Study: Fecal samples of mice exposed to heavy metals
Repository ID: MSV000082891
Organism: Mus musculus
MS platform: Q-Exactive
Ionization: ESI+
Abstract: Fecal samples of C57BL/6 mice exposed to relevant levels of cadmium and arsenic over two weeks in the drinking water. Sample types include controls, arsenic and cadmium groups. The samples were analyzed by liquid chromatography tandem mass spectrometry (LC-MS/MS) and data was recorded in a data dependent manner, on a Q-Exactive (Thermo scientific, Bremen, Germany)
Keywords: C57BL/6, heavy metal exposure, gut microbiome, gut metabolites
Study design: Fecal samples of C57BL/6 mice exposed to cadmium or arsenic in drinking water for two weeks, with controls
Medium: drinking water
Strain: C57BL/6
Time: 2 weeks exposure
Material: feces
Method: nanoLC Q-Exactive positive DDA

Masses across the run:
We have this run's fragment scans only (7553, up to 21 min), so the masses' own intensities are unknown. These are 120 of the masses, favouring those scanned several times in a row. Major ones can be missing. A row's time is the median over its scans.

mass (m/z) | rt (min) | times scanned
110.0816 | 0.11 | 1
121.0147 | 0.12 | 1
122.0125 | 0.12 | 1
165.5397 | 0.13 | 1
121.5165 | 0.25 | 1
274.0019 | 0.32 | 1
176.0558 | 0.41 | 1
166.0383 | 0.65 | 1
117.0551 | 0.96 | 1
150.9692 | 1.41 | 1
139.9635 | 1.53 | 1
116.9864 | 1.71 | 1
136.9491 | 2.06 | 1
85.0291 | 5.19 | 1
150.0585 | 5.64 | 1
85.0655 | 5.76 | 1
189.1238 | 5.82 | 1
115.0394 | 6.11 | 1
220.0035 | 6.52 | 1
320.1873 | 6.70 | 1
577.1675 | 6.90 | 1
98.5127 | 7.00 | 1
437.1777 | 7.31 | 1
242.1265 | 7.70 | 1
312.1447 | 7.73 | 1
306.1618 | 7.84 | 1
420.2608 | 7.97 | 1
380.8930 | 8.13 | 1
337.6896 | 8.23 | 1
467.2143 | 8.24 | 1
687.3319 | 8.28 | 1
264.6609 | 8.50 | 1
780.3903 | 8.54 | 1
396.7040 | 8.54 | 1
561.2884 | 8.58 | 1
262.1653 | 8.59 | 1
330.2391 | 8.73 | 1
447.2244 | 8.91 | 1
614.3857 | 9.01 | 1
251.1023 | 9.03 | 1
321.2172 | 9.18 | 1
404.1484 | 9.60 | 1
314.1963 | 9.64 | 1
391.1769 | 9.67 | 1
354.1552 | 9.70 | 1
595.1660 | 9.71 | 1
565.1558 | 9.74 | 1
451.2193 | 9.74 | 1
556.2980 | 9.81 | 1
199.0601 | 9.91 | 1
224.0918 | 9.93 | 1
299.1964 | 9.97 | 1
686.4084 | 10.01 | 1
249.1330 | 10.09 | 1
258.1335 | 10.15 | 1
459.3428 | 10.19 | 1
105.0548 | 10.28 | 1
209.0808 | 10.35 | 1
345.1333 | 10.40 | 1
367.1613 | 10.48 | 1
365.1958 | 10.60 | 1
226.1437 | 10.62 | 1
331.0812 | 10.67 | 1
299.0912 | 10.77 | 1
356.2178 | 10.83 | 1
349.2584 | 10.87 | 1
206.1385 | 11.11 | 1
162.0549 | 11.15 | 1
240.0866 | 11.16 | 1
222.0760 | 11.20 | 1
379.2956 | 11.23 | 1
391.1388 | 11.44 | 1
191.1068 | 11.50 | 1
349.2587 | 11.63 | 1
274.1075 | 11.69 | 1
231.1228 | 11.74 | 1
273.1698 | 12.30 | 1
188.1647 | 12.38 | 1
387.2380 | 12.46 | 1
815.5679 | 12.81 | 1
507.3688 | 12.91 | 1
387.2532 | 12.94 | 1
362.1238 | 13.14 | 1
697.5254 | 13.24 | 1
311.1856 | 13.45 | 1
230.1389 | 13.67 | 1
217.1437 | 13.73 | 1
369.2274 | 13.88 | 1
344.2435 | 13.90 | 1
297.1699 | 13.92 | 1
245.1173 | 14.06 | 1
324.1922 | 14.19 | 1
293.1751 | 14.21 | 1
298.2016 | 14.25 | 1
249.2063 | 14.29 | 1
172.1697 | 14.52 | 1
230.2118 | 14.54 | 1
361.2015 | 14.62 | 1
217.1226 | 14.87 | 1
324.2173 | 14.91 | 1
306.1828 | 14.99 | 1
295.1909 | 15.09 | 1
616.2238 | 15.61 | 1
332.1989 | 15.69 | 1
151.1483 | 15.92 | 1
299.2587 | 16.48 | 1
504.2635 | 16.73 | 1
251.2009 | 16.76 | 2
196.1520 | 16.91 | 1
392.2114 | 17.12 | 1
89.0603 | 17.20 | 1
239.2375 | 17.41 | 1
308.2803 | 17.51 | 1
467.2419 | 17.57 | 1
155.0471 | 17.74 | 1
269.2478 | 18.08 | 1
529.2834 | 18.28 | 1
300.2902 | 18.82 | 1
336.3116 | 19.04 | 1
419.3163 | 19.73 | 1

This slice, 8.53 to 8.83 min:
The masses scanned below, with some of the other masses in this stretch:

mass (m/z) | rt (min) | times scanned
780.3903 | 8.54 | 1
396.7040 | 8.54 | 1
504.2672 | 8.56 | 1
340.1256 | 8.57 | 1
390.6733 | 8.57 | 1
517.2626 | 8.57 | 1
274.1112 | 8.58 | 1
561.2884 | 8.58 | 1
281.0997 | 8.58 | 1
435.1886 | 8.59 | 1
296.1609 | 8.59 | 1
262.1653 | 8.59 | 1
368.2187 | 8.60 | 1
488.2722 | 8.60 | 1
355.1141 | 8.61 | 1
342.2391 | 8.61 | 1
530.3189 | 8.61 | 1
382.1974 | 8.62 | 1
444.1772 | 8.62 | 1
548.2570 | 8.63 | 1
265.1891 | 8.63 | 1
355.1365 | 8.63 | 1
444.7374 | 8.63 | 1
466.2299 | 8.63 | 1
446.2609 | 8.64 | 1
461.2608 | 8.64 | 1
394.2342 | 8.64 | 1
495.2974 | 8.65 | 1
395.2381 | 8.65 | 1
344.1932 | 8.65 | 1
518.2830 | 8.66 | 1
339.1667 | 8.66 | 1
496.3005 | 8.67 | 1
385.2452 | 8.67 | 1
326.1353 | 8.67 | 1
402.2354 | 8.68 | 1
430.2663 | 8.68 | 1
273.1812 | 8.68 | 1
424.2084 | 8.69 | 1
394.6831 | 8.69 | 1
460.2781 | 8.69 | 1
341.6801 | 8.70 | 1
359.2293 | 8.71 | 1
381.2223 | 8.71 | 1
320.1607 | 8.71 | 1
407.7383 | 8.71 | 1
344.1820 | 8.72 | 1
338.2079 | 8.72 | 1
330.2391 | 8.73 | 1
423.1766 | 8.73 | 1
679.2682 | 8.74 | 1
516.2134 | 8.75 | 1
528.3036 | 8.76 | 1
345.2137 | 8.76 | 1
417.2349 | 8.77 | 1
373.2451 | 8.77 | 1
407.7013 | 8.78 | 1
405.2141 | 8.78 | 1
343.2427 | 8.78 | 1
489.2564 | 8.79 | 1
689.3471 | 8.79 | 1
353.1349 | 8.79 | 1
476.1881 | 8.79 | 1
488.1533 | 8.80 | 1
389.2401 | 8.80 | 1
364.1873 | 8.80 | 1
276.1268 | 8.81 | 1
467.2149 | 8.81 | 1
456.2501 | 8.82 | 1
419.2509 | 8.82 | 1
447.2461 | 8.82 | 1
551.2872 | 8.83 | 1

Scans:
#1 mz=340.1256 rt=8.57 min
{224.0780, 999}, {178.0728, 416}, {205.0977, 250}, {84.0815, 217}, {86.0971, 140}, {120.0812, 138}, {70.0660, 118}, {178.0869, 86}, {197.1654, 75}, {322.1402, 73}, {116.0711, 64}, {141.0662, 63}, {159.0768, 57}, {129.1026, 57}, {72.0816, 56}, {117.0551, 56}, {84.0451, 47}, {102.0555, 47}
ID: Ion C13H18N5O6+, likely [M+H]+ of C13H17N5O6; structure open. Estimated probability 0.95.
Structure candidates for C13H17N5O6 [M+H]+, most likely first:
CC(Nc1nc2c(ncn2C2CC(O)C(CO)O2)c(=O)[nH]1)C(=O)O, p=34%
not listed, p=66%
Assigned peaks:
m/z 70.0660 C4H8N+
m/z 72.0816 C4H10N+
m/z 84.0451 C4H6NO+
m/z 84.0815 C5H10N+
m/z 86.0971 C5H12N+
m/z 102.0555 C4H8NO2+
m/z 116.0711 C5H10NO2+
m/z 117.0551 C5H9O3+
m/z 120.0812 C8H10N+
m/z 129.1026 C6H13N2O+
m/z 141.0662 C6H9N2O2+
m/z 159.0768 C6H11N2O3+
m/z 178.0728 C7H8N5O+
m/z 178.0869 C10H12NO2+
m/z 205.0977 C11H13N2O2+
m/z 224.0780 C8H10N5O3+

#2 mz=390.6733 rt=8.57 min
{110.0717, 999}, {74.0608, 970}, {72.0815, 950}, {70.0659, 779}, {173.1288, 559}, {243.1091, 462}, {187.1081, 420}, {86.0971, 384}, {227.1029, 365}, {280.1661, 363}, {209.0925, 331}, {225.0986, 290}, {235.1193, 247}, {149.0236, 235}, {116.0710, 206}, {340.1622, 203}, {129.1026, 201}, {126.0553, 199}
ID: Fragments with one fitting formula: 116.0710 C5H10NO2+, 110.0717 C5H8N3+, 86.0971 C5H12N+, 74.0608 C3H8NO+, 72.0815 C4H10N+, 70.0659 C4H8N+. Commonly read as 110.0717 (histidine immonium), 86.0971 (leucine or isoleucine immonium), 70.0659 (proline immonium), though other structures fit.

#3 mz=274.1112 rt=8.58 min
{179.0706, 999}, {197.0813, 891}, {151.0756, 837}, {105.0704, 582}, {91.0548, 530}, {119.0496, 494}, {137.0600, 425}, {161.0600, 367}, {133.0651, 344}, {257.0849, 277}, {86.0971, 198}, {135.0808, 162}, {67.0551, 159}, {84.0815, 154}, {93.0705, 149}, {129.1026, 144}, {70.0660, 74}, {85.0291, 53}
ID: Ion formula probably C12H20NO4S+. Estimated probability 0.80.
Assigned peaks:
m/z 67.0551 C5H7+
m/z 85.0291 C4H5O2+
m/z 91.0548 C7H7+
m/z 93.0705 C7H9+
m/z 105.0704 C8H9+
m/z 119.0496 C8H7O+
m/z 133.0651 C9H9O+
m/z 135.0808 C9H11O+
m/z 137.0600 C8H9O2+
m/z 151.0756 C9H11O2+
m/z 161.0600 C10H9O2+
m/z 179.0706 C10H11O3+
m/z 197.0813 C10H13O4+ (loss of C2H7NS)
m/z 257.0849 C12H17O4S+ (loss of NH3)

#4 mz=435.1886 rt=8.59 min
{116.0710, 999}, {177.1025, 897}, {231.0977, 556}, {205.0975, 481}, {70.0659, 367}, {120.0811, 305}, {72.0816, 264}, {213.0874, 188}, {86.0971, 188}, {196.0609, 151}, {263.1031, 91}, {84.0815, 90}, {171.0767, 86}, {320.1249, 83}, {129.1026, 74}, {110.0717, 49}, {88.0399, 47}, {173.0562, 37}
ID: Ion C20H27N4O7+, likely [M+H]+ of C20H26N4O7; structure open. Estimated probability 0.98. Likely class: Carboxylic acids and derivatives.
Structure candidates for C20H26N4O7 [M+H]+, most likely first:
NCC(=O)NC(Cc1ccccc1)C(=O)NC(CC(=O)O)C(=O)N1CCCC1C(=O)O (in silico), p=22%
not listed, p=78%
Assigned peaks:
m/z 70.0659 C4H8N+
m/z 72.0816 C4H10N+
m/z 84.0815 C5H10N+
m/z 86.0971 C5H12N+
m/z 88.0399 C3H6NO2+
m/z 110.0717 C5H8N3+
m/z 116.0710 C5H10NO2+
m/z 120.0811 C8H10N+
m/z 129.1026 C6H13N2O+
m/z 171.0767 C7H11N2O3+
m/z 177.1025 C10H13N2O+
m/z 196.0609 C9H10NO4+
m/z 205.0975 C11H13N2O2+
m/z 213.0874 C9H13N2O4+
m/z 231.0977 C9H15N2O5+
m/z 263.1031 C13H15N2O4+
m/z 320.1249 C15H18N3O5+

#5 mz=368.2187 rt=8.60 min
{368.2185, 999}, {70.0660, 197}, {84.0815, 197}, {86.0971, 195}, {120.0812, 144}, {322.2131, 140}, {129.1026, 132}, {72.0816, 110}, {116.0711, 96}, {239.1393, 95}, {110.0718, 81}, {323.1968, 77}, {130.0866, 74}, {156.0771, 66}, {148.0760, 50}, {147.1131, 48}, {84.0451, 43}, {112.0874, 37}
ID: Ion formula probably C18H30N3O5+. Estimated probability 0.51.
Assigned peaks:
m/z 70.0660 C4H8N+
m/z 72.0816 C4H10N+
m/z 84.0451 C4H6NO+
m/z 84.0815 C5H10N+
m/z 86.0971 C5H12N+
m/z 110.0718 C5H8N3+
m/z 112.0874 C5H10N3+
m/z 116.0711 C5H10NO2+
m/z 120.0812 C8H10N+
m/z 129.1026 C6H13N2O+
m/z 130.0866 C6H12NO2+
m/z 147.1131 C6H15N2O2+
m/z 148.0760 C9H10NO+
m/z 156.0771 C6H10N3O2+
m/z 239.1393 C12H19N2O3+
m/z 322.2131 C17H28N3O3+ (loss of CH2O2)
m/z 323.1968 C17H27N2O4+ (loss of CH3NO)
m/z 368.2185 C18H30N3O5+ (precursor)

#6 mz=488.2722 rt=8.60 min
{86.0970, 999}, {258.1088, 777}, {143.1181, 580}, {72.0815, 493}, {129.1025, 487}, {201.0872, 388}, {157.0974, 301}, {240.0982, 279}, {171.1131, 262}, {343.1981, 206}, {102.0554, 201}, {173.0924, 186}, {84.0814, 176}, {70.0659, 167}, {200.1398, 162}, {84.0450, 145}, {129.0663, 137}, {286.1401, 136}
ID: Ion C21H38N5O8+, likely [M+H]+ of C21H37N5O8; structure open. A better scan would help confirm this. Estimated probability 0.92.
Assigned peaks:
m/z 70.0659 C4H8N+
m/z 72.0815 C4H10N+
m/z 84.0450 C4H6NO+
m/z 84.0814 C5H10N+
m/z 86.0970 C5H12N+
m/z 102.0554 C4H8NO2+
m/z 129.0663 C5H9N2O2+
m/z 129.1025 C6H13N2O+
m/z 143.1181 C7H15N2O+
m/z 157.0974 C7H13N2O2+
m/z 171.1131 C8H15N2O2+
m/z 173.0924 C7H13N2O3+
m/z 200.1398 C9H18N3O2+
m/z 201.0872 C8H13N2O4+
m/z 240.0982 C10H14N3O4+
m/z 258.1088 C10H16N3O5+
m/z 286.1401 C12H20N3O5+
m/z 343.1981 C15H27N4O5+

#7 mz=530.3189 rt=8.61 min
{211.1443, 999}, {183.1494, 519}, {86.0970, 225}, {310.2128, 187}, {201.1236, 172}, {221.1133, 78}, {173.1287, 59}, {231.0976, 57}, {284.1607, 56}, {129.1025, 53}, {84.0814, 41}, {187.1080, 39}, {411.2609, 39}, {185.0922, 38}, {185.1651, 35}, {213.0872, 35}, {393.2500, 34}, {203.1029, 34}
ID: Ion C24H44N5O8+, likely [M+H]+ of C24H43N5O8; structure open. Estimated probability 0.98. Likely class: Polypeptides.
Assigned peaks:
m/z 84.0814 C5H10N+
m/z 86.0970 C5H12N+
m/z 129.1025 C6H13N2O+
m/z 173.1287 C8H17N2O2+
m/z 183.1494 C10H19N2O+
m/z 201.1236 C9H17N2O3+
m/z 211.1443 C11H19N2O2+
m/z 221.1133 C8H17N2O5+
m/z 284.1607 C13H22N3O4+
m/z 310.2128 C16H28N3O3+

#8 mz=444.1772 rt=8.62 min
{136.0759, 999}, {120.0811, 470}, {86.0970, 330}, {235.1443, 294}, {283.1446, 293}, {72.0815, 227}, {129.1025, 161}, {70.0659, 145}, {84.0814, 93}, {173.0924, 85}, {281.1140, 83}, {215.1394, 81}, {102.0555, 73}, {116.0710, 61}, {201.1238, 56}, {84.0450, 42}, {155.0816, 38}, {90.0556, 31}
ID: [M+H]+ of C22H25N3O7; probably Tyr-Phe-Asp, NC(Cc1ccc(O)cc1)C(=O)NC(Cc1ccccc1)C(=O)NC(CC(=O)O)C(=O)O or a near isomer. Estimated probability 0.70.
Assigned peaks:
m/z 70.0659 C4H8N+
m/z 72.0815 C4H10N+
m/z 84.0450 C4H6NO+
m/z 84.0814 C5H10N+
m/z 86.0970 C5H12N+
m/z 102.0555 C4H8NO2+
m/z 116.0710 C5H10NO2+
m/z 120.0811 C8H10N+
m/z 129.1025 C6H13N2O+
m/z 136.0759 C8H10NO+
m/z 173.0924 C7H13N2O3+
m/z 201.1238 C9H17N2O3+
m/z 215.1394 C10H19N2O3+
m/z 235.1443 C13H19N2O2+
m/z 281.1140 C13H17N2O5+
m/z 283.1446 C17H19N2O2+

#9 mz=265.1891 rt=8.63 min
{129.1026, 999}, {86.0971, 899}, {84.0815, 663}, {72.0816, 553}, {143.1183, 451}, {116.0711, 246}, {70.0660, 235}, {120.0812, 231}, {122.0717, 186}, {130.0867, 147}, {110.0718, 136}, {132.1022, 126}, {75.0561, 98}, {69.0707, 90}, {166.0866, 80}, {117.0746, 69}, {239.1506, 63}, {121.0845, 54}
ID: Fragments with one fitting formula: 116.0711 C5H10NO2+, 86.0971 C5H12N+, 84.0815 C5H10N+, 75.0561 C2H7N2O+, 72.0816 C4H10N+, 70.0660 C4H8N+, 69.0707 C5H9+. Commonly read as 86.0971 (leucine or isoleucine immonium), 84.0815 (lysine or pipecolate immonium), 70.0660 (proline immonium), though other structures fit.

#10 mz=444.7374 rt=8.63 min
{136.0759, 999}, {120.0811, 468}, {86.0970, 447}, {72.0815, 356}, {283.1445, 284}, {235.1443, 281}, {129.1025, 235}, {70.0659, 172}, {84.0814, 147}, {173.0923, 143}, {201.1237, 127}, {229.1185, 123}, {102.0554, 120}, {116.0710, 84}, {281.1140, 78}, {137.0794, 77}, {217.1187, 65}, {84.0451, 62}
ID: Fragments with one fitting formula: 173.0923 C7H13N2O3+, 120.0811 C8H10N+, 116.0710 C5H10NO2+, 102.0554 C4H8NO2+, 86.0970 C5H12N+, 84.0814 C5H10N+, 84.0451 C4H6NO+, 72.0815 C4H10N+, 70.0659 C4H8N+. Commonly read as 120.0811 (phenylalanine immonium), 86.0970 (leucine or isoleucine immonium), 70.0659 (proline immonium), though other structures fit.

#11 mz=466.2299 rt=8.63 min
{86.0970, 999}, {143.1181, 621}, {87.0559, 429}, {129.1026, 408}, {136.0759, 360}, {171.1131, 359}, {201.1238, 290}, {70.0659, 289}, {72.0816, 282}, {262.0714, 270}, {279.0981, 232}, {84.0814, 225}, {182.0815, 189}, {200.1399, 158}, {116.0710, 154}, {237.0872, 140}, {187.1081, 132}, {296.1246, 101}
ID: Ion C21H32N5O7+, likely [M+H]+ of C21H31N5O7; structure open. Estimated probability 0.73.
Assigned peaks:
m/z 70.0659 C4H8N+
m/z 72.0816 C4H10N+
m/z 84.0814 C5H10N+
m/z 86.0970 C5H12N+
m/z 87.0559 C3H7N2O+
m/z 116.0710 C5H10NO2+
m/z 129.1026 C6H13N2O+
m/z 136.0759 C8H10NO+
m/z 143.1181 C7H15N2O+
m/z 171.1131 C8H15N2O2+
m/z 182.0815 C9H12NO3+
m/z 187.1081 C8H15N2O3+
m/z 200.1399 C9H18N3O2+
m/z 201.1238 C9H17N2O3+
m/z 237.0872 C11H13N2O4+
m/z 262.0714 C13H12NO5+
m/z 279.0981 C13H15N2O5+
m/z 296.1246 C13H18N3O5+

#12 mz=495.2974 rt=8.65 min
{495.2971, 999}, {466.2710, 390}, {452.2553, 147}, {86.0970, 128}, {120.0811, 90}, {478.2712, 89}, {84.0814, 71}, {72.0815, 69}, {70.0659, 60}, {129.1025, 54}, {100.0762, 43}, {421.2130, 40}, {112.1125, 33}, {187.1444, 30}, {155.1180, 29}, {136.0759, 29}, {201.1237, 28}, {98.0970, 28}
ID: Ion C28H39N4O4+, likely [M+H]+ of C28H38N4O4; structure open. Estimated probability 0.93.
Structure candidates for C28H38N4O4 [M+H]+, most likely first:
O=C1CC2NCCCNCCCCN(CCCN1)C(=O)CCc1ccc(O)c(c1)Oc1ccc2cc1 (in silico), p=11%
O=C1CC(c2ccc(O)cc2)NCCCNCCCCN(C(=O)C=Cc2ccc(O)cc2)CCCN1, p=4%
O=C1CC2NCCCNCCCCN(CCCN1)C(=O)C(Cc1ccc(O)cc1)c1cc2ccc1O (in silico), p=3%
not listed, p=82%
Assigned peaks:
m/z 70.0659 C4H8N+
m/z 72.0815 C4H10N+
m/z 84.0814 C5H10N+
m/z 86.0970 C5H12N+
m/z 98.0970 C6H12N+
m/z 100.0762 C5H10NO+
m/z 112.1125 C7H14N+
m/z 120.0811 C8H10N+
m/z 129.1025 C6H13N2O+
m/z 136.0759 C8H10NO+
m/z 155.1180 C8H15N2O+
m/z 187.1444 C9H19N2O2+
m/z 201.1237 C9H17N2O3+
m/z 421.2130 C25H29N2O4+ (loss of C3H10N2)
m/z 452.2553 C26H34N3O4+ (loss of C2H5N)
m/z 466.2710 C27H36N3O4+ (loss of CH3N)
m/z 478.2712 C28H36N3O4+ (loss of NH3)
m/z 495.2971 C28H39N4O4+ (precursor)

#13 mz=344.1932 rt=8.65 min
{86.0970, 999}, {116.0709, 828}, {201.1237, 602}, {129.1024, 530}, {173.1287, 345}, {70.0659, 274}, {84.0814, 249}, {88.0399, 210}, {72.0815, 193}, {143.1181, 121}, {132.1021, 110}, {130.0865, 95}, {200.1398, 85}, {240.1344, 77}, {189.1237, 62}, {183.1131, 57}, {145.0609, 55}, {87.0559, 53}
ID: Fragments with one fitting formula: 145.0609 C5H9N2O3+, 116.0709 C5H10NO2+, 88.0399 C3H6NO2+, 87.0559 C3H7N2O+, 86.0970 C5H12N+, 84.0814 C5H10N+, 72.0815 C4H10N+, 70.0659 C4H8N+. Commonly read as 86.0970 (leucine or isoleucine immonium), 84.0814 (lysine or pipecolate immonium), 70.0659 (proline immonium), though other structures fit. Tentative formulas, best first: C14H26N5O5+ 0.28.

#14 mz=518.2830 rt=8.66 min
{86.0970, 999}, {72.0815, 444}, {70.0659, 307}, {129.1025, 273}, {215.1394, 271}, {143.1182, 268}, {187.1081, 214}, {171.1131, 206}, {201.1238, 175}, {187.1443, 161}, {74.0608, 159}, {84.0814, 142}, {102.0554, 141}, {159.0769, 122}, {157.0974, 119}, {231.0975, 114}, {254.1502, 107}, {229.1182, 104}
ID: Ion C22H40N5O9+, likely [M+H]+ of C22H39N5O9; structure open. A better scan would help confirm this. Estimated probability 0.91.
Assigned peaks:
m/z 70.0659 C4H8N+
m/z 72.0815 C4H10N+
m/z 74.0608 C3H8NO+
m/z 84.0814 C5H10N+
m/z 86.0970 C5H12N+
m/z 102.0554 C4H8NO2+
m/z 129.1025 C6H13N2O+
m/z 143.1182 C7H15N2O+
m/z 157.0974 C7H13N2O2+
m/z 159.0769 C6H11N2O3+
m/z 171.1131 C8H15N2O2+
m/z 187.1081 C8H15N2O3+
m/z 187.1443 C9H19N2O2+
m/z 201.1238 C9H17N2O3+
m/z 215.1394 C10H19N2O3+
m/z 254.1502 C12H20N3O3+

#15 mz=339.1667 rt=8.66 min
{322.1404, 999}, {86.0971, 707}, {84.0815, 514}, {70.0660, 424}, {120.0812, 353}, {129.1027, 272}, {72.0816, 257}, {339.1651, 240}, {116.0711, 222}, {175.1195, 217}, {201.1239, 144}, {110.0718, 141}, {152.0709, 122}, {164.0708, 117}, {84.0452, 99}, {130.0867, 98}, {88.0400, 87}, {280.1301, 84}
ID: Ion formula C15H23N4O5+; adduct and structure open. Estimated probability 0.99.
Assigned peaks:
m/z 70.0660 C4H8N+
m/z 72.0816 C4H10N+
m/z 84.0452 C4H6NO+
m/z 84.0815 C5H10N+
m/z 86.0971 C5H12N+
m/z 88.0400 C3H6NO2+
m/z 110.0718 C5H8N3+
m/z 116.0711 C5H10NO2+
m/z 120.0812 C8H10N+
m/z 129.1027 C6H13N2O+
m/z 130.0867 C6H12NO2+
m/z 152.0709 C8H10NO2+
m/z 164.0708 C9H10NO2+
m/z 175.1195 C6H15N4O2+
m/z 201.1239 C9H17N2O3+
m/z 280.1301 C13H18N3O4+ (loss of C2H5NO)
m/z 322.1404 C15H20N3O5+ (loss of NH3)
m/z 339.1651 C15H23N4O5+ (precursor)

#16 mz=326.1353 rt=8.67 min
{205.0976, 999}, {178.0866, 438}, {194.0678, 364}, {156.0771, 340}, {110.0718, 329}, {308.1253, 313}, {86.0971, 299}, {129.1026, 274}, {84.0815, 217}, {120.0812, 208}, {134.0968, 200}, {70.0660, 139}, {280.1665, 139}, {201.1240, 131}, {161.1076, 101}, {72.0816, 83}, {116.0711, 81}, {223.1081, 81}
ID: Ion formula probably C14H20N3O6+. Estimated probability 0.63.
Assigned peaks:
m/z 70.0660 C4H8N+
m/z 72.0816 C4H10N+
m/z 84.0815 C5H10N+
m/z 86.0971 C5H12N+
m/z 110.0718 C5H8N3+
m/z 116.0711 C5H10NO2+
m/z 120.0812 C8H10N+
m/z 129.1026 C6H13N2O+
m/z 134.0968 C9H12N+
m/z 156.0771 C6H10N3O2+
m/z 161.1076 C10H13N2+
m/z 178.0866 C10H12NO2+
m/z 194.0678 C6H12NO6+
m/z 201.1240 C9H17N2O3+
m/z 205.0976 C11H13N2O2+
m/z 223.1081 C11H15N2O3+
m/z 308.1253 C14H18N3O5+ (loss of H2O)

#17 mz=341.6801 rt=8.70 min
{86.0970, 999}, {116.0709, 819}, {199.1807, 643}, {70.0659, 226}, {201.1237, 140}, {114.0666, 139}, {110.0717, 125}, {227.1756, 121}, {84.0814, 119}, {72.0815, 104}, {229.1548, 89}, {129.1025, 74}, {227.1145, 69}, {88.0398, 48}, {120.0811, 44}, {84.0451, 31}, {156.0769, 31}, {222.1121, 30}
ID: Fragments with one fitting formula: 116.0709 C5H10NO2+, 114.0666 C4H8N3O+, 110.0717 C5H8N3+, 86.0970 C5H12N+, 84.0814 C5H10N+, 72.0815 C4H10N+, 70.0659 C4H8N+. Commonly read as 86.0970 (leucine or isoleucine immonium), 70.0659 (proline immonium), though other structures fit.

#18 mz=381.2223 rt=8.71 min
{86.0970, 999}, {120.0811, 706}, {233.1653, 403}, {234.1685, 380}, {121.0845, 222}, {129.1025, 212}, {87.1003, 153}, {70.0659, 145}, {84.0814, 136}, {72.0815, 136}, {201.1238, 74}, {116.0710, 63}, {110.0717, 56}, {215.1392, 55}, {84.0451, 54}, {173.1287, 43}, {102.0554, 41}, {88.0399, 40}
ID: Tentatively Leu-Phe-Thr, CC(C)CC(N)C(=O)NC(Cc1ccccc1)C(=O)NC(C(=O)O)C(C)O or a related isomer (C19H29N3O5, [M+H]+). Estimated probability 0.51. Likely class: Polypeptides. The selected precursor is its M+1 isotope peak.

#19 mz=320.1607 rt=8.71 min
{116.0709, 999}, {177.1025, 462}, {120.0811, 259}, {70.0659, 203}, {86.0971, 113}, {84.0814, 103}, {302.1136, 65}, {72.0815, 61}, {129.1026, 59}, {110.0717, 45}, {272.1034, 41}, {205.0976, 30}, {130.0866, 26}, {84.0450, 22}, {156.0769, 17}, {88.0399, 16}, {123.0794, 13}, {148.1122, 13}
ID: Ion C16H22N3O4+, likely [M+H]+ of C16H21N3O4; structure open. Estimated probability 0.99. Likely class: Carboxylic acids and derivatives.
Structure candidates for C16H21N3O4 [M+H]+, most likely first:
Gly-Phe-Pro, NCC(=O)NC(Cc1ccccc1)C(=O)N1CCCC1C(=O)O, p=58%
not listed, p=42%
Assigned peaks:
m/z 70.0659 C4H8N+
m/z 72.0815 C4H10N+
m/z 84.0814 C5H10N+
m/z 86.0971 C5H12N+
m/z 110.0717 C5H8N3+
m/z 116.0709 C5H10NO2+
m/z 120.0811 C8H10N+
m/z 129.1026 C6H13N2O+
m/z 177.1025 C10H13N2O+
m/z 272.1034 C14H14N3O3+

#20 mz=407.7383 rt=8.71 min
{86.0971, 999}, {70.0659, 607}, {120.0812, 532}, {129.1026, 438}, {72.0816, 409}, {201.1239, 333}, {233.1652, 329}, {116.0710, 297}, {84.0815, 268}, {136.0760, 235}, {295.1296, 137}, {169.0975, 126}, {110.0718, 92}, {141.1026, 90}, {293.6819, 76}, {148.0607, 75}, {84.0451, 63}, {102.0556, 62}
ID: Fragments with one fitting formula: 120.0812 C8H10N+, 116.0710 C5H10NO2+, 110.0718 C5H8N3+, 102.0556 C4H8NO2+, 86.0971 C5H12N+, 84.0815 C5H10N+, 84.0451 C4H6NO+, 72.0816 C4H10N+, 70.0659 C4H8N+. Commonly read as 120.0812 (phenylalanine immonium), 86.0971 (leucine or isoleucine immonium), 84.0815 (lysine or pipecolate immonium), though other structures fit.

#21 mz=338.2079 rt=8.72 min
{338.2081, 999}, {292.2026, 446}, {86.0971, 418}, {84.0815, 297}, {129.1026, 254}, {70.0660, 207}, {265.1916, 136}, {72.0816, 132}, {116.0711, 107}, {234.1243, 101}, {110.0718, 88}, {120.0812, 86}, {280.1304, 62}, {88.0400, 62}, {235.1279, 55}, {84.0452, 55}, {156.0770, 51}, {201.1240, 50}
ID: Ion formula C17H28N3O4+; adduct and structure open. May be an in-source fragment. Estimated probability 0.98.
Assigned peaks:
m/z 70.0660 C4H8N+
m/z 72.0816 C4H10N+
m/z 84.0452 C4H6NO+
m/z 84.0815 C5H10N+
m/z 86.0971 C5H12N+
m/z 88.0400 C3H6NO2+
m/z 110.0718 C5H8N3+
m/z 116.0711 C5H10NO2+
m/z 120.0812 C8H10N+
m/z 129.1026 C6H13N2O+
m/z 156.0770 C6H10N3O2+
m/z 201.1240 C9H17N2O3+
m/z 234.1243 C12H16N3O2+
m/z 265.1916 C15H25N2O2+ (loss of C2H3NO2)
m/z 280.1304 C13H18N3O4+ (loss of C4H10)
m/z 292.2026 C16H26N3O2+ (loss of CH2O2)
m/z 338.2081 C17H28N3O4+ (precursor)

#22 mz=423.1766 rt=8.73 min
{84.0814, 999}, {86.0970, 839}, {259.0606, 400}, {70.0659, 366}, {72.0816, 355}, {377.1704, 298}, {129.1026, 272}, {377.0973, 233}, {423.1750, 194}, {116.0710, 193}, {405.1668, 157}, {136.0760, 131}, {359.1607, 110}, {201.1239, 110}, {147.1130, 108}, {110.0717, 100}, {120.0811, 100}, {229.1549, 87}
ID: Level 4: C20H26N2O8 | [M+H]+.
Assigned peaks:
m/z 70.0659 C4H8N+
m/z 72.0816 C4H10N+
m/z 84.0814 C5H10N+
m/z 86.0970 C5H12N+
m/z 116.0710 C5H10NO2+
m/z 120.0811 C8H10N+
m/z 129.1026 C6H13N2O+
m/z 136.0760 C8H10NO+
m/z 147.1130 C6H15N2O2+
m/z 201.1239 C9H17N2O3+
m/z 229.1549 C11H21N2O3+
m/z 259.0606 C14H11O5+
m/z 359.1607 C19H23N2O5+ (loss of CH2O2 + H2O)
m/z 377.1704 C19H25N2O6+ (loss of CH2O2)
m/z 405.1668 C20H25N2O7+ (loss of H2O)
m/z 423.1750 C20H27N2O8+ (precursor)

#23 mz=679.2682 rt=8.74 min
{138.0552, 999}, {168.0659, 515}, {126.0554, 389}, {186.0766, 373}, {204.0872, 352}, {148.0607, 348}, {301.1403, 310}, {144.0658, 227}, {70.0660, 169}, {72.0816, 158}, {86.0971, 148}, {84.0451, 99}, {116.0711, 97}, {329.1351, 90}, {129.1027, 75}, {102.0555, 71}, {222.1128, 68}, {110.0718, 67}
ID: Neutral formula C27H42N4O16 ([M+H]+); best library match (NAG)(anNAM)-Ae, SMILES O=C(NC(C)C(=O)NC(CCC(=O)O)C(=O)O)C(C)OC1C(NC(C)=O)C2OCC(O2)C1OC1OC(CO)C(O)C(O)C1NC(C)=O.
Assigned peaks:
m/z 72.0816 C4H10N+
m/z 84.0451 C4H6NO+
m/z 102.0555 C4H8NO2+
m/z 116.0711 C5H10NO2+
m/z 126.0554 C6H8NO2+
m/z 129.1027 C6H13N2O+
m/z 138.0552 C7H8NO2+
m/z 144.0658 C6H10NO3+
m/z 148.0607 C5H10NO4+ (piece *NC(CCC(=O)O)C(=O)O)
m/z 168.0659 C8H10NO3+
m/z 186.0766 C8H12NO4+
m/z 204.0872 C8H14NO5+ HexNAc oxonium
m/z 301.1403 C13H21N2O6+

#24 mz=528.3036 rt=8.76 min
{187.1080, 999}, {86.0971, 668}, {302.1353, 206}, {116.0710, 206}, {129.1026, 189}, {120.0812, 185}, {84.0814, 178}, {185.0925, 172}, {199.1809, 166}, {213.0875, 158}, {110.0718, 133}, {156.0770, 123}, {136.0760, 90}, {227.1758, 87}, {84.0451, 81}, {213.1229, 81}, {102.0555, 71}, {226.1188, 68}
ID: Ion C24H42N5O8+, likely [M+H]+ of C24H41N5O8; structure open. Estimated probability 0.85. Likely class: Polypeptides.
Assigned peaks:
m/z 84.0451 C4H6NO+
m/z 84.0814 C5H10N+
m/z 86.0971 C5H12N+
m/z 102.0555 C4H8NO2+
m/z 110.0718 C5H8N3+
m/z 116.0710 C5H10NO2+
m/z 120.0812 C8H10N+
m/z 129.1026 C6H13N2O+
m/z 136.0760 C8H10NO+
m/z 156.0770 C6H10N3O2+
m/z 185.0925 C8H13N2O3+
m/z 187.1080 C8H15N2O3+
m/z 199.1809 C11H23N2O+
m/z 213.0875 C9H13N2O4+
m/z 226.1188 C10H16N3O3+
m/z 227.1758 C12H23N2O2+
m/z 302.1353 C12H20N3O6+

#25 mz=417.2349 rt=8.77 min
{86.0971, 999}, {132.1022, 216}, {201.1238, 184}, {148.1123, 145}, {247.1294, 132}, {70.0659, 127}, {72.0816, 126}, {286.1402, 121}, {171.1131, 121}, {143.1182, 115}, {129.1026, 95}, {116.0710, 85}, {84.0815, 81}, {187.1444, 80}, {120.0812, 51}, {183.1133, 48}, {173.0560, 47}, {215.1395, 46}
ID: Ion C18H33N4O7+, likely [M+H]+ of C18H32N4O7; structure open. Estimated probability 0.95. Likely class: Polypeptides.
Assigned peaks:
m/z 70.0659 C4H8N+
m/z 72.0816 C4H10N+
m/z 84.0815 C5H10N+
m/z 86.0971 C5H12N+
m/z 116.0710 C5H10NO2+
m/z 120.0812 C8H10N+
m/z 129.1026 C6H13N2O+
m/z 132.1022 C6H14NO2+
m/z 143.1182 C7H15N2O+
m/z 148.1123 C10H14N+
m/z 171.1131 C8H15N2O2+
m/z 173.0560 C6H9N2O4+
m/z 183.1133 C9H15N2O2+
m/z 187.1444 C9H19N2O2+
m/z 201.1238 C9H17N2O3+
m/z 215.1395 C10H19N2O3+
m/z 247.1294 C10H19N2O5+
m/z 286.1402 C12H20N3O5+

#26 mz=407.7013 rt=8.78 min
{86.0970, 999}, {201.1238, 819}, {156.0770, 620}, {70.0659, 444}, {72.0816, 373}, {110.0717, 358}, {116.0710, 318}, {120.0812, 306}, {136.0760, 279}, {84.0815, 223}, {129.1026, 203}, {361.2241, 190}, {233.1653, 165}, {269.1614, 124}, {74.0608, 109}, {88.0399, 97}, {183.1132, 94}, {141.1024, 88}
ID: Fragments with one fitting formula: 156.0770 C6H10N3O2+, 120.0812 C8H10N+, 116.0710 C5H10NO2+, 110.0717 C5H8N3+, 88.0399 C3H6NO2+, 86.0970 C5H12N+, 84.0815 C5H10N+, 74.0608 C3H8NO+, 72.0816 C4H10N+, 70.0659 C4H8N+. Commonly read as 120.0812 (phenylalanine immonium), 110.0717 (histidine immonium), 86.0970 (leucine or isoleucine immonium), though other structures fit.

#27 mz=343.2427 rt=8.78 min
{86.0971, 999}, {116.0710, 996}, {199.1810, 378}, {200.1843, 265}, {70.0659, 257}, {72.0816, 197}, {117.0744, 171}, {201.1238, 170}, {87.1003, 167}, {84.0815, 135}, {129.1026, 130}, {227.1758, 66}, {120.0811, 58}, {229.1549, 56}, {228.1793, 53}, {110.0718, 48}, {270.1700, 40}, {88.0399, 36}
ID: Ion C17H32N3O4+, likely [M+H]+ of C17H31N3O4; structure open. The selected precursor is its M+1 isotope peak. Estimated probability 0.73.

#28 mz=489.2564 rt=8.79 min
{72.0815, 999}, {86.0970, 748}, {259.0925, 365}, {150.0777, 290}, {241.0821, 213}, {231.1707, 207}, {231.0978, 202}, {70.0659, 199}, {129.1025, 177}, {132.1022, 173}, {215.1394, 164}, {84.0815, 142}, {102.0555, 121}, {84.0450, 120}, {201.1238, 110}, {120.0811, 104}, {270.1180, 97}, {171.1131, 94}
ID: Ion C21H37N4O9+, likely [M+H]+ of C21H36N4O9; structure open. Estimated probability 0.96. Likely class: Polypeptides.
Assigned peaks:
m/z 70.0659 C4H8N+
m/z 72.0815 C4H10N+
m/z 84.0450 C4H6NO+
m/z 84.0815 C5H10N+
m/z 86.0970 C5H12N+
m/z 102.0555 C4H8NO2+
m/z 120.0811 C8H10N+
m/z 129.1025 C6H13N2O+
m/z 132.1022 C6H14NO2+
m/z 150.0777 C5H12NO4+
m/z 171.1131 C8H15N2O2+
m/z 201.1238 C9H17N2O3+
m/z 215.1394 C10H19N2O3+
m/z 231.0978 C9H15N2O5+
m/z 231.1707 C11H23N2O3+
m/z 241.0821 C10H13N2O5+
m/z 259.0925 C10H15N2O6+

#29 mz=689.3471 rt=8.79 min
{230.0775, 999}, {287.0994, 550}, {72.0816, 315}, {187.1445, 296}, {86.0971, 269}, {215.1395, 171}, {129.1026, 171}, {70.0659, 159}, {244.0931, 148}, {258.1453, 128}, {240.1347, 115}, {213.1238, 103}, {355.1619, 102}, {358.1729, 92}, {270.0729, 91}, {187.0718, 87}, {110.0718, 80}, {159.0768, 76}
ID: Ion C28H49N8O12+, likely [M+H]+ of C28H48N8O12; structure open. Estimated probability 0.97.
Assigned peaks:
m/z 70.0659 C4H8N+
m/z 72.0816 C4H10N+
m/z 86.0971 C5H12N+
m/z 110.0718 C5H8N3+
m/z 129.1026 C6H13N2O+
m/z 159.0768 C6H11N2O3+
m/z 187.0718 C7H11N2O4+
m/z 187.1445 C9H19N2O2+
m/z 213.1238 C10H17N2O3+
m/z 215.1395 C10H19N2O3+
m/z 230.0775 C8H12N3O5+
m/z 240.1347 C11H18N3O3+
m/z 244.0931 C9H14N3O5+
m/z 258.1453 C11H20N3O4+
m/z 270.0729 C10H12N3O6+

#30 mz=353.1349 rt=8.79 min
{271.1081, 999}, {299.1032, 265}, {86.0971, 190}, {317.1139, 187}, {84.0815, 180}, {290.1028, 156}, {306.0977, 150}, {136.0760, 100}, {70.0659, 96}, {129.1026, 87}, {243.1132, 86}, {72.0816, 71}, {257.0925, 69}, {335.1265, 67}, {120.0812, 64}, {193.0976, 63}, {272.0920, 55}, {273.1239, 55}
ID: Ion formula C16H21N2O7+; adduct and structure open. Estimated probability 0.93.
Assigned peaks:
m/z 70.0659 C4H8N+
m/z 72.0816 C4H10N+
m/z 84.0815 C5H10N+
m/z 86.0971 C5H12N+
m/z 120.0812 C8H10N+
m/z 129.1026 C6H13N2O+
m/z 136.0760 C8H10NO+
m/z 193.0976 C10H13N2O2+
m/z 243.1132 C14H15N2O2+
m/z 257.0925 C14H13N2O3+
m/z 271.1081 C15H15N2O3+
m/z 272.0920 C15H14NO4+
m/z 273.1239 C15H17N2O3+ (loss of CH4O4)
m/z 290.1028 C15H16NO5+ (loss of CH5NO2)
m/z 299.1032 C16H15N2O4+ (loss of 3 H2O)
m/z 306.0977 C15H16NO6+ (loss of CH5NO)
m/z 317.1139 C16H17N2O5+ (loss of 2 H2O)
m/z 335.1265 C16H19N2O6+ (loss of H2O)

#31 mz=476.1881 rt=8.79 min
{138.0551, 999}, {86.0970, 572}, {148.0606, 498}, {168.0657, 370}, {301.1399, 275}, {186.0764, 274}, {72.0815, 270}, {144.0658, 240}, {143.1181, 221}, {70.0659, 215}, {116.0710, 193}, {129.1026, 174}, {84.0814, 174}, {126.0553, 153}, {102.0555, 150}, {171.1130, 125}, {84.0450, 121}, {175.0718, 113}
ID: [M+H]+ of C19H29N3O11; probably (anNAM)-Ae, CC(=O)NC1C2OCC(O2)C(O)C1OC(C)C(=O)NC(C)C(=O)NC(CCC(=O)O)C(=O)O or a near isomer. Estimated probability 0.89. Likely class: Carboxylic acids and derivatives.
Structure candidates for C19H29N3O11 [M+H]+, most likely first:
(anNAM)-Ae, CC(=O)NC1C2OCC(O2)C(O)C1OC(C)C(=O)NC(C)C(=O)NC(CCC(=O)O)C(=O)O, p=25%
not listed, p=75%
Assigned peaks:
m/z 70.0659 C4H8N+
m/z 72.0815 C4H10N+
m/z 84.0450 C4H6NO+
m/z 84.0814 C5H10N+
m/z 86.0970 C5H12N+
m/z 102.0555 C4H8NO2+
m/z 116.0710 C5H10NO2+
m/z 126.0553 C6H8NO2+
m/z 129.1026 C6H13N2O+
m/z 138.0551 C7H8NO2+
m/z 143.1181 C7H15N2O+
m/z 144.0658 C6H10NO3+
m/z 148.0606 C5H10NO4+
m/z 168.0657 C8H10NO3+
m/z 171.1130 C8H15N2O2+
m/z 175.0718 C6H11N2O4+
m/z 186.0764 C8H12NO4+
m/z 301.1399 C13H21N2O6+

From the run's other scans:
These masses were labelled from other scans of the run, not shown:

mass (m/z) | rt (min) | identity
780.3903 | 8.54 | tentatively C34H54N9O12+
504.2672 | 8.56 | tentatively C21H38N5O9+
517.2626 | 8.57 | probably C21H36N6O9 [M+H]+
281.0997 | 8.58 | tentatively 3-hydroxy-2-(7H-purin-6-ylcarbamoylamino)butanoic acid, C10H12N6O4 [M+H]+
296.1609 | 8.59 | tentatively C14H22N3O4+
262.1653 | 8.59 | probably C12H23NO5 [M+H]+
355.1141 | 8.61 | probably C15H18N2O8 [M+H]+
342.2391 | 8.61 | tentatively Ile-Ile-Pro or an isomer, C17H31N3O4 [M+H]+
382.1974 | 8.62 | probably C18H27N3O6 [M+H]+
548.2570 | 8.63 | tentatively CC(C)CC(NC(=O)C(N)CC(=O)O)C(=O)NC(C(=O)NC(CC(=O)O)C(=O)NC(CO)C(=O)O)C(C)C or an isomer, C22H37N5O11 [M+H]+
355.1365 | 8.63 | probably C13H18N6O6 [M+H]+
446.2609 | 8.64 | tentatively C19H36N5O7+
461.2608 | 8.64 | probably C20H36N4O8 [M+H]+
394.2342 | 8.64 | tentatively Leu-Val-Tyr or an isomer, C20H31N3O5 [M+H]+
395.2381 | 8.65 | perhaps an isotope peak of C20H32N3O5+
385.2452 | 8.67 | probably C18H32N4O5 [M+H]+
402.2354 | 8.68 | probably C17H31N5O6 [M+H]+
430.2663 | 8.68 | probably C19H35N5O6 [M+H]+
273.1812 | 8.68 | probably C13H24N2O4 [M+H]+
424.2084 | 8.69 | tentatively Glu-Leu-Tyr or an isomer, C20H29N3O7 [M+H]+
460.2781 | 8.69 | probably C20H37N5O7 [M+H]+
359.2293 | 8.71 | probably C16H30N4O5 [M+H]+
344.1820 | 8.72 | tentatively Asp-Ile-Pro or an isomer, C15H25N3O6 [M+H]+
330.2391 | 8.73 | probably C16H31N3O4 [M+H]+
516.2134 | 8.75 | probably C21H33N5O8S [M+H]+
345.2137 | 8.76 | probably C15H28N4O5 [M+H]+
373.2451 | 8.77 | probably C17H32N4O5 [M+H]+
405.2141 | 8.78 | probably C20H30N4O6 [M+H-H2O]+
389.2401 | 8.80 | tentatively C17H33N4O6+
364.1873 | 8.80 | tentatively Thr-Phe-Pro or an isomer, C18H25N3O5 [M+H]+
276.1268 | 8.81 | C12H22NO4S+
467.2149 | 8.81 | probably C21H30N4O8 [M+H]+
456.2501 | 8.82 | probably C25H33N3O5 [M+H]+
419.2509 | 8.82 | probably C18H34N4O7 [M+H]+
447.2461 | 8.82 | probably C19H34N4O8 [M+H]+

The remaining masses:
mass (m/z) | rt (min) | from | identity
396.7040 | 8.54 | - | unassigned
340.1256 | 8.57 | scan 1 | probably C13H17N5O6 [M+H]+
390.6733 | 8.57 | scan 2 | unassigned
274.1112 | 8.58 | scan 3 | tentatively C12H20NO4S+
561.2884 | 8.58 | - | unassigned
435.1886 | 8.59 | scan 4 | probably C20H26N4O7 [M+H]+
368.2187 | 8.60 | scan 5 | tentatively C18H30N3O5+
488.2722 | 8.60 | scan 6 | probably C21H37N5O8 [M+H]+
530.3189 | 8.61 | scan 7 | probably C24H43N5O8 [M+H]+
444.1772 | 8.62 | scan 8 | likely Tyr-Phe-Asp or an isomer, C22H25N3O7 [M+H]+
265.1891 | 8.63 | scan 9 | unassigned
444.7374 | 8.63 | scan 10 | unassigned
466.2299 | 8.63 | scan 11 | probably C21H31N5O7 [M+H]+
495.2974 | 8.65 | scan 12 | probably C28H38N4O4 [M+H]+
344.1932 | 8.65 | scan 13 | unassigned
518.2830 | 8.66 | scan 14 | probably C22H39N5O9 [M+H]+
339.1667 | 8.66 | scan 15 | C15H23N4O5+
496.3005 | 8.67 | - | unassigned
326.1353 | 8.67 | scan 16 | tentatively C14H20N3O6+
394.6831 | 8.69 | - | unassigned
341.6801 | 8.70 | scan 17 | unassigned
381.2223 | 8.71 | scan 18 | perhaps an isotope peak of C19H30N3O5+
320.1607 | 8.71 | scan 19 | probably C16H21N3O4 [M+H]+
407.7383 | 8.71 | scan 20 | unassigned
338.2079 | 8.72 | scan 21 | C17H28N3O4+
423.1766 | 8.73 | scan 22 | probably C20H26N2O8 [M+H]+
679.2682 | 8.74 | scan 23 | putatively (NAG)(anNAM)-Ae, C27H42N4O16 [M+H]+
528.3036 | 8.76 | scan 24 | probably C24H41N5O8 [M+H]+
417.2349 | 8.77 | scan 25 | probably C18H32N4O7 [M+H]+
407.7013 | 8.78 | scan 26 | unassigned
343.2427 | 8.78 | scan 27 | perhaps an isotope peak of C17H32N3O4+
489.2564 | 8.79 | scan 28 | probably C21H36N4O9 [M+H]+
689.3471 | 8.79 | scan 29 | probably C28H48N8O12 [M+H]+
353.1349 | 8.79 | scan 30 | C16H21N2O7+
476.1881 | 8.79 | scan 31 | likely (anNAM)-Ae or an isomer, C19H29N3O11 [M+H]+
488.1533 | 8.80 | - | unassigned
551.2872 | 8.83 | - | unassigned